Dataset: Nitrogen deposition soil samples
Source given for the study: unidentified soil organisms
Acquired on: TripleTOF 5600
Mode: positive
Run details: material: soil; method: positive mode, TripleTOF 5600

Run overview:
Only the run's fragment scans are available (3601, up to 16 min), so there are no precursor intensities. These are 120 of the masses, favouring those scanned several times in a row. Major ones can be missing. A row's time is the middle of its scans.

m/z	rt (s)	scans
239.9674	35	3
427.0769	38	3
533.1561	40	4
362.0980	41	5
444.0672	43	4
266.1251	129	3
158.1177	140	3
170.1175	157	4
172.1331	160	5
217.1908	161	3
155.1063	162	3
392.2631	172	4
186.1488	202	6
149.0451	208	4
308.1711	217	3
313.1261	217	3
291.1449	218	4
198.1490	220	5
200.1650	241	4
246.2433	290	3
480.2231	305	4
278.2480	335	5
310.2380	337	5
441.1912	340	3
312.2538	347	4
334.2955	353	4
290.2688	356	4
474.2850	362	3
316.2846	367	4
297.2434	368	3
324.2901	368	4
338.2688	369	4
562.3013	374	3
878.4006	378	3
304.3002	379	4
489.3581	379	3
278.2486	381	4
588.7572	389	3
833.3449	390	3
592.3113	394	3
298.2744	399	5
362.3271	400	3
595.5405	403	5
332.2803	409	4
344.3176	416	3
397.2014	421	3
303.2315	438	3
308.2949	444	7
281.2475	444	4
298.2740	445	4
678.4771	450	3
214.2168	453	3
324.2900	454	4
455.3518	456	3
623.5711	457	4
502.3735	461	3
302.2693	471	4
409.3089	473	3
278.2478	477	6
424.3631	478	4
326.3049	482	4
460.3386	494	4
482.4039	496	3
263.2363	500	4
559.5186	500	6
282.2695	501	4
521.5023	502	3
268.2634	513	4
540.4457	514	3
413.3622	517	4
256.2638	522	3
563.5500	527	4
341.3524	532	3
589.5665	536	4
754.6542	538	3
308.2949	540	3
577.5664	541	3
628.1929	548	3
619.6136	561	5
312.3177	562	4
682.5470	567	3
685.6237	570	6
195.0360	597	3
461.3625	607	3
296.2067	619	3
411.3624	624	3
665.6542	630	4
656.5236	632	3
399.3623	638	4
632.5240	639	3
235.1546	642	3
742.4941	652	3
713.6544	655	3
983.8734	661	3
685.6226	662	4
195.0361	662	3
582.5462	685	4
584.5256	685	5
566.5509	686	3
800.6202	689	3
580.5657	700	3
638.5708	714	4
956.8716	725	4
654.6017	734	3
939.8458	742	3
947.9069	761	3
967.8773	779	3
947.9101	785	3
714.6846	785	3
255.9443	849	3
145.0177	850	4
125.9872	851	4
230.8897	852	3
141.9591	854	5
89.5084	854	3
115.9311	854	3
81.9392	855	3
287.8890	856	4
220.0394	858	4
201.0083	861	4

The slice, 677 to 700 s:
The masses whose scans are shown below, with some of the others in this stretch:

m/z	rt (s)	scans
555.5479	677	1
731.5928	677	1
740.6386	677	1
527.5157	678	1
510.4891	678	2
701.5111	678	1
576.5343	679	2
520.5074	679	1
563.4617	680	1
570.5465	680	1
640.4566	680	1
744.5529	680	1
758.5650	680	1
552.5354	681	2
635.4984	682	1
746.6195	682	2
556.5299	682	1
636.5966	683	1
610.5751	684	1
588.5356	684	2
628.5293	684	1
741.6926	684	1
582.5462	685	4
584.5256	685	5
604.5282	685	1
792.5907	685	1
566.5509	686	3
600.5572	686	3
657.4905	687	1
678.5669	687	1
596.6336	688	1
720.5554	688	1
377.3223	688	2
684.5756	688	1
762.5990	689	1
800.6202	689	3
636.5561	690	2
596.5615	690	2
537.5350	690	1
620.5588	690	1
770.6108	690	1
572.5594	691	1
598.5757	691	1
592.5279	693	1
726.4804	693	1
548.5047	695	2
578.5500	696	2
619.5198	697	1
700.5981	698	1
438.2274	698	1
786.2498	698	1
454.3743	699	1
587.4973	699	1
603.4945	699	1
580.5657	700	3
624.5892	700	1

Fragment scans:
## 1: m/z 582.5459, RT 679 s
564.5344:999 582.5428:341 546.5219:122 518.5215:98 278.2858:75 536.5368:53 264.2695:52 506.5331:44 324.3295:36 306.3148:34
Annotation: Composition C36H72NO4+; not identified further. Confidence 1.00.
Peaks:
- 582.5428: precursor
- 564.5344: C36H70NO3+ loss of H2O
- 546.5219: C36H68NO2+ loss of 2 H2O
- 536.5368: C35H70NO2+ loss of CH2O2
- 506.5331: C34H68NO+ loss of C2H4O3
- 278.2858: C19H36N+
- 264.2695: C18H34N+

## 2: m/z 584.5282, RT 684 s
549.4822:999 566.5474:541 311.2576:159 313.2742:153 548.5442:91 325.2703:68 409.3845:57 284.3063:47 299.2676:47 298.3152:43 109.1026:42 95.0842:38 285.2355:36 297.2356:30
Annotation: Composition C35H70NO5+; not identified further. A better scan would help confirm this.

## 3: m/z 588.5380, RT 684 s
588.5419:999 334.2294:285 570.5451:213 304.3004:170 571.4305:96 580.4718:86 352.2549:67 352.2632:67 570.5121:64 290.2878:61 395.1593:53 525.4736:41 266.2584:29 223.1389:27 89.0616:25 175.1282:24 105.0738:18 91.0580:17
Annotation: Small ions: 89.0616 C4H9O2+.

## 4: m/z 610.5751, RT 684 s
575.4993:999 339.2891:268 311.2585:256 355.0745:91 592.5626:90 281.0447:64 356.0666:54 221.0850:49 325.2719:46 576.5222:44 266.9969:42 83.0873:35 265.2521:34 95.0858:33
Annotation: Composition C38H76NO4+; not identified further. Much of the strong signal is not assigned to this ion.

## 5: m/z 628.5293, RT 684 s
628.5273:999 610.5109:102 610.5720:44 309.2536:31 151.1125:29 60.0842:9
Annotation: Best ion formula, uncertain: C38H71NNaO4+. Another ion of the same compound would help confirm this.

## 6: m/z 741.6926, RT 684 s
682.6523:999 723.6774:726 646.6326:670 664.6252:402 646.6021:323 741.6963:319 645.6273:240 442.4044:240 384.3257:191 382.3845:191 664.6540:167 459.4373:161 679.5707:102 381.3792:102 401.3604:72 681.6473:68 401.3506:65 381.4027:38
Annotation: Best ion formula, uncertain: C48H89N2O3+. Confidence 0.53.
Peaks:
- 741.6963: precursor
- 723.6774: C48H87N2O2+ loss of H2O
- 682.6523: C46H84NO2+ loss of C2H5NO
- 646.6326: C46H80N+
- 645.6273: C42H81N2O2+ loss of C6H8O
- 442.4044: C30H52NO+
- 401.3506: C26H45N2O+
- 384.3257: C26H42NO+

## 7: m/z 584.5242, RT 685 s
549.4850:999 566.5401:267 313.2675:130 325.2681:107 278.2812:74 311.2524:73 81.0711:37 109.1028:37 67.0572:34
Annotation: Ion C35H70NO5+, likely [M+NH4]+ of C35H66O5; structure open. A better scan would help confirm this. Confidence 0.77.
Peaks:
- 549.4850: C35H65O4+ loss of H2O + NH3

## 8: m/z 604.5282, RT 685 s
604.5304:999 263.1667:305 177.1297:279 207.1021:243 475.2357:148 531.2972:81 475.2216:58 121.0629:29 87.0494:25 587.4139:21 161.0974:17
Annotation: Composition C36H71NNaO4+; not identified further. Another ion of the same compound would help confirm this.

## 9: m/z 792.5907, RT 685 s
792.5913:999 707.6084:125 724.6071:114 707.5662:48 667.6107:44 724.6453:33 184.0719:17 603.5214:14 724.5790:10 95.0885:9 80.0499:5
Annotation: Best ion formula, uncertain: C44H83NNaO9+. Another ion of the same compound would help confirm this.

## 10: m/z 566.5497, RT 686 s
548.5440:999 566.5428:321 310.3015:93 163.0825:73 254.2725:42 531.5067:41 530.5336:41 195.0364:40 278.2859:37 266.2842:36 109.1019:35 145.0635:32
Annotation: Tentatively the lipid Cer 36:1;O2 (C36H71NO3, [M+H]+). Confidence 0.56.
Peaks:
- 548.5440: C36H70NO2+ loss of H2O
- 530.5336: C36H68NO+ loss of 2 H2O

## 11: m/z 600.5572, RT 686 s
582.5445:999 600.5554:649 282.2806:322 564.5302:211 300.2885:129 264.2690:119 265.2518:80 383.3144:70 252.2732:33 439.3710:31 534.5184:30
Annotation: Ion C36H74NO5+, likely [M+H]+ of C36H73NO5; structure open. Confidence 0.99.
Peaks:
- 600.5554: precursor
- 582.5445: C36H72NO4+ loss of H2O
- 300.2885: C18H38NO2+
- 282.2806: C18H36NO+
- 265.2518: C18H33O+
- 264.2690: C18H34N+

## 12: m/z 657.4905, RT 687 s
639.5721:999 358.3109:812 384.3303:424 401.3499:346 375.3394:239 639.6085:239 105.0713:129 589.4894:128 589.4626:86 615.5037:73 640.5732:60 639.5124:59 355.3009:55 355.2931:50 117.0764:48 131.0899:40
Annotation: Composition C39H70KO5+; not identified further. Another ion of the same compound would help confirm this.

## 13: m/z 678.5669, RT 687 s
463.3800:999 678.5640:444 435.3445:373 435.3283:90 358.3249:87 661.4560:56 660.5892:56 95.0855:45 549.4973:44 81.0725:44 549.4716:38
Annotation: triacylglycerol; TG 38:3; C41H72O6; [M+NH4]+.
Peaks:
- 678.5640: precursor
- 463.3800: C29H51O4+
- 435.3445: C27H47O4+
- 95.0855: C7H11+

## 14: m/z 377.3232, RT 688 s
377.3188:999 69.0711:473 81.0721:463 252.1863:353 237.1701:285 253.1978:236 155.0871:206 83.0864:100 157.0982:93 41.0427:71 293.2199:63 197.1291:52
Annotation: Composition C28H41+; not identified further. A better scan would help confirm this. Confidence 0.92.
Chance of each structure:
- 5,6-Epoxyergosterol, CC(C)C(C)C=CC(C)C1CCC2C3=CC4OC45CC(O)CCC5(C)C3CCC21C as [M+H-2H2O]+, p=17%
- 1alpha-hydroxyvitamin D2, C=C1C(=CC=C2CCCC3(C)C2CCC3C(C)C=CC(C)C(C)C)CC(O)CC1O as [M+H-2H2O]+, p=4%
- Cc1c2c(cc3c1CCC1(C)C3=CCC1C(C)C=CC(C)C(C)C)CCCC2 as [M+H]+, p=3%
- not listed, p=76%
Peaks:
- 377.3188: precursor
- 253.1978: C19H25+
- 155.0871: C12H11+
- 83.0864: C6H11+
- 69.0711: C5H9+

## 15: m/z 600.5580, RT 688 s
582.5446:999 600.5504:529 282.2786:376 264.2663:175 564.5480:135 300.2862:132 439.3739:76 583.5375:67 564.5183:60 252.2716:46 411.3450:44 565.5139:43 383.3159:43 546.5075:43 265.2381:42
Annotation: Ranked ion formulas (unconfirmed): C36H74NO5+, score 0.93. Top candidate: [M+H]+ of C36H73NO5. Assuming C36H74NO5+: fragments: 582.5446 C36H72NO4+, 546.5075 C32H68NO5+, 282.2786 C18H36NO+, 252.2716 C17H34N+.

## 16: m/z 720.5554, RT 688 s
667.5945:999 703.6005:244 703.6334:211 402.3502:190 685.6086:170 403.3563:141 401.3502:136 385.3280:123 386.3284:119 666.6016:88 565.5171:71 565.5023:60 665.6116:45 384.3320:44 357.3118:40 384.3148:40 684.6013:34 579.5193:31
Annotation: Best ion formula, uncertain: C39H79NO8P+. Much of the strong signal is not assigned to this ion.

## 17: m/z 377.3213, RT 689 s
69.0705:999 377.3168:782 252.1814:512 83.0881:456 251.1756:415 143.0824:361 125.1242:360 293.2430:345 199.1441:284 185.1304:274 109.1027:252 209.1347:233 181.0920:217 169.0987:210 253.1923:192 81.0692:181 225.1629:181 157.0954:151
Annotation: Small ions: 109.1027 C8H13+, 69.0705 C5H9+.

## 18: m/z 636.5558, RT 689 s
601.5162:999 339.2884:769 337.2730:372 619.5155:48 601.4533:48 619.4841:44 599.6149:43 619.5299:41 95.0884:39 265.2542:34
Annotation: The fragments point to diacylglycerol: DG 18:1_18:2, C39H70O5, [M+NH4]+. Double-bond positions are not determined.
Peaks:
- 619.5299: C39H71O5+ loss of NH3
- 601.5162: C39H69O4+ loss of H2O + NH3
- 339.2884: C21H39O3+
- 337.2730: C21H37O3+

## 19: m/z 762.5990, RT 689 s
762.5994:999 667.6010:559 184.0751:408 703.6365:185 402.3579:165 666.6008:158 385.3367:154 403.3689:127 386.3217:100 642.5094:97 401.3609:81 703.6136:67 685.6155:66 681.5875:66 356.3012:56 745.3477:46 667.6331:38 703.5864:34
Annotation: phosphatidylcholine; PC 34:0; C42H84NO8P; [M+H]+. Sum composition; the individual chains are not resolved.
Peaks:
- 762.5994: precursor
- 681.5875: C38H82O7P+ loss of C4H3NO
- 642.5094: C33H73NO8P+
- 402.3579: C23H48NO4+
- 401.3609: C24H49O4+

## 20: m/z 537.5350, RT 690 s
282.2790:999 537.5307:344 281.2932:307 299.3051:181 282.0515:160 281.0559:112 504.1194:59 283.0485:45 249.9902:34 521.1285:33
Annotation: Tentatively N-[2-(hexadecanoylamino)ethyl]hexadecanamide, CCCCCCCCCCCCCCCC(=O)NCCNC(=O)CCCCCCCCCCCCCCC or a related isomer (C34H68N2O2, [M+H]+). A better scan would help confirm this. Confidence 0.69.
Peaks:
- 537.5307: precursor
- 299.3051: C18H39N2O+
- 282.2790: C18H36NO+

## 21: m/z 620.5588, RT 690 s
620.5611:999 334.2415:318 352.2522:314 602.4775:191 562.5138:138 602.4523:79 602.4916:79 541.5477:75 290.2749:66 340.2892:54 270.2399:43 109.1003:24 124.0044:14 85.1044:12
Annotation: Best ion formula, uncertain: C37H75NNaO4+. Another ion of the same compound would help confirm this.

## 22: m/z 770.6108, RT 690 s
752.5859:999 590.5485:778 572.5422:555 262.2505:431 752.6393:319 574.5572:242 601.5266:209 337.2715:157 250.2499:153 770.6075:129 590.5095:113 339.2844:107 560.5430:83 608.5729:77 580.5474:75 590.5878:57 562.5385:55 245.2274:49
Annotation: Ion C44H84NO9+, likely [M+H]+ of C44H83NO9; structure open. Confidence 0.75.
Peaks:
- 770.6075: precursor
- 608.5729: C42H74NO+
- 590.5878: C39H76NO2+
- 590.5485: C38H72NO3+
- 574.5572: C38H72NO2+
- 572.5422: C38H70NO2+
- 560.5430: C37H70NO2+
- 245.2274: C18H29+

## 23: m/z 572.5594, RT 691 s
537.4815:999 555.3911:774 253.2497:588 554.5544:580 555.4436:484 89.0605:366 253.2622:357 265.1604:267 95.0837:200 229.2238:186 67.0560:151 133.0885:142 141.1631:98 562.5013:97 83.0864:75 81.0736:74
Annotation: Small ions: 141.1631 C10H21+, 89.0605 C4H9O2+, 83.0864 C6H11+. Often a marker: 89.0605 (polyethylene glycol unit); isomers are possible.

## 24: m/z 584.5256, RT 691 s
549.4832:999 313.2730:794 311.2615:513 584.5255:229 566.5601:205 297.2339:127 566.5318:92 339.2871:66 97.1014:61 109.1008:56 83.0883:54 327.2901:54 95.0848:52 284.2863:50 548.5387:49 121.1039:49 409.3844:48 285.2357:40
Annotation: Composition C35H70NO5+; not identified further. A better scan would help confirm this.

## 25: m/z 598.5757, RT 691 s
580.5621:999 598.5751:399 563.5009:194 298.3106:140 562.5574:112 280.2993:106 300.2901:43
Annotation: Composition C37H76NO4+; not identified further.

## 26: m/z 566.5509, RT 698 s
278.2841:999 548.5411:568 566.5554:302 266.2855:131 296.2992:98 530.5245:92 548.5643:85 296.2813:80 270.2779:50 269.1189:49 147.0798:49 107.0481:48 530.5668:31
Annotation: Tentatively the lipid Cer 36:1;O2 (C36H71NO3, [M+H]+). Confidence 0.51.
Peaks:
- 566.5554: precursor
- 548.5411: C36H70NO2+ loss of H2O
- 278.2841: C19H36N+
- 270.2779: C17H36NO+
- 266.2855: C18H36N+
- 147.0798: C10H11O+
- 107.0481: C7H7O+

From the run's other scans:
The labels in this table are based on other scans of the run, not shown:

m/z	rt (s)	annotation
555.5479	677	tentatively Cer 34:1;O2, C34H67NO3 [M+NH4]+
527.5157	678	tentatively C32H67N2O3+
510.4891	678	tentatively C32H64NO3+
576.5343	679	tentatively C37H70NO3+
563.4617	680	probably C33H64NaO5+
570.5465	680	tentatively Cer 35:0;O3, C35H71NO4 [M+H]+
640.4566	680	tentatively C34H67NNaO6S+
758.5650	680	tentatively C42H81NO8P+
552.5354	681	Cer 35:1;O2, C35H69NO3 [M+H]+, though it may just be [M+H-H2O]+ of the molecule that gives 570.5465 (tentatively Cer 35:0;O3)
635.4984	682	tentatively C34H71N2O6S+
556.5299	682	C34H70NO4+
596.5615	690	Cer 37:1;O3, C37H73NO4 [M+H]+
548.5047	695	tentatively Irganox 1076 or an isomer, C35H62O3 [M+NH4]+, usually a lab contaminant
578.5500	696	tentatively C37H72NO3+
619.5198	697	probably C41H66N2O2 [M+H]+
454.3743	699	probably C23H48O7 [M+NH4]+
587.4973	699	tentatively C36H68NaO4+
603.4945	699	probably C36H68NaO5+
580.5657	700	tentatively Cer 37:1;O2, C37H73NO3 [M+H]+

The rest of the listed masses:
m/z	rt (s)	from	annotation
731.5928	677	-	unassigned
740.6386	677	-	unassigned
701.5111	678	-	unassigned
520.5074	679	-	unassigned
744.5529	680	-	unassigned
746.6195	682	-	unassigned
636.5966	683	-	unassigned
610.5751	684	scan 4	probably C38H76NO4+ (the spectrum may be mixed)
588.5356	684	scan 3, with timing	probably [M+Na]+ of the molecule that gives 566.5509 (tentatively Cer 36:1;O2)
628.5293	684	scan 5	tentatively C38H71NNaO4+
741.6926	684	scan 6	tentatively C48H89N2O3+
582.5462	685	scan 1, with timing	probably [M+H-H2O]+ of the molecule that gives 600.5572 (C36H73NO5)
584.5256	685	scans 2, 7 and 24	probably C35H66O5 [M+NH4]+
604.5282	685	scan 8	probably C36H71NNaO4+
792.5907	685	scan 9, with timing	probably [M+Na]+ of the molecule that gives 770.6108 (C44H83NO9)
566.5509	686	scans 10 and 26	tentatively Cer 36:1;O2, C36H71NO3 [M+H]+
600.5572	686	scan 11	probably C36H73NO5 [M+H]+
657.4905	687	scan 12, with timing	probably [M+K]+ of the molecule that gives 636.5561 (DG 18:1_18:2)
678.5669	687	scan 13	TG 38:3, C41H72O6 [M+NH4]+
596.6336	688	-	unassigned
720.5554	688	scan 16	tentatively C39H79NO8P+ (the spectrum may be mixed)
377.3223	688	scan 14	probably C28H41+
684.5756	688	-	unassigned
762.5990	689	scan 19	PC 34:0, C42H84NO8P [M+H]+
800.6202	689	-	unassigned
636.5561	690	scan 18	DG 18:1_18:2, C39H70O5 [M+NH4]+
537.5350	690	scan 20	tentatively N-[2-(hexadecanoylamino)ethyl]hexadecanamide or an isomer, C34H68N2O2 [M+H]+, usually a lab contaminant
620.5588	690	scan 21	tentatively C37H75NNaO4+
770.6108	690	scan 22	probably C44H83NO9 [M+H]+
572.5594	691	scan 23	unassigned
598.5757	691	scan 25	probably C37H76NO4+
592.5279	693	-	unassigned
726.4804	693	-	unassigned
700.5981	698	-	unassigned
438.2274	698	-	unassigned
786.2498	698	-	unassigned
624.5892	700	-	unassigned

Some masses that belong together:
- At 686 s, 2 masses probably come from one molecule, tentatively Cer 36:1;O2 (C36H71NO3): 566.5509 [M+H]+ and 588.5356 [M+Na]+.
- At 686 s, 2 masses probably come from one molecule, C36H73NO5: 600.5572 [M+H]+ and 582.5462 [M+H-H2O]+.
- At 690 s, 2 masses probably come from one molecule, DG 18:1_18:2 (C39H70O5): 636.5561 [M+NH4]+ and 657.4905 [M+K]+.
- At 690 s, 2 masses probably come from one molecule, C44H83NO9: 770.6108 [M+H]+ and 792.5907 [M+Na]+.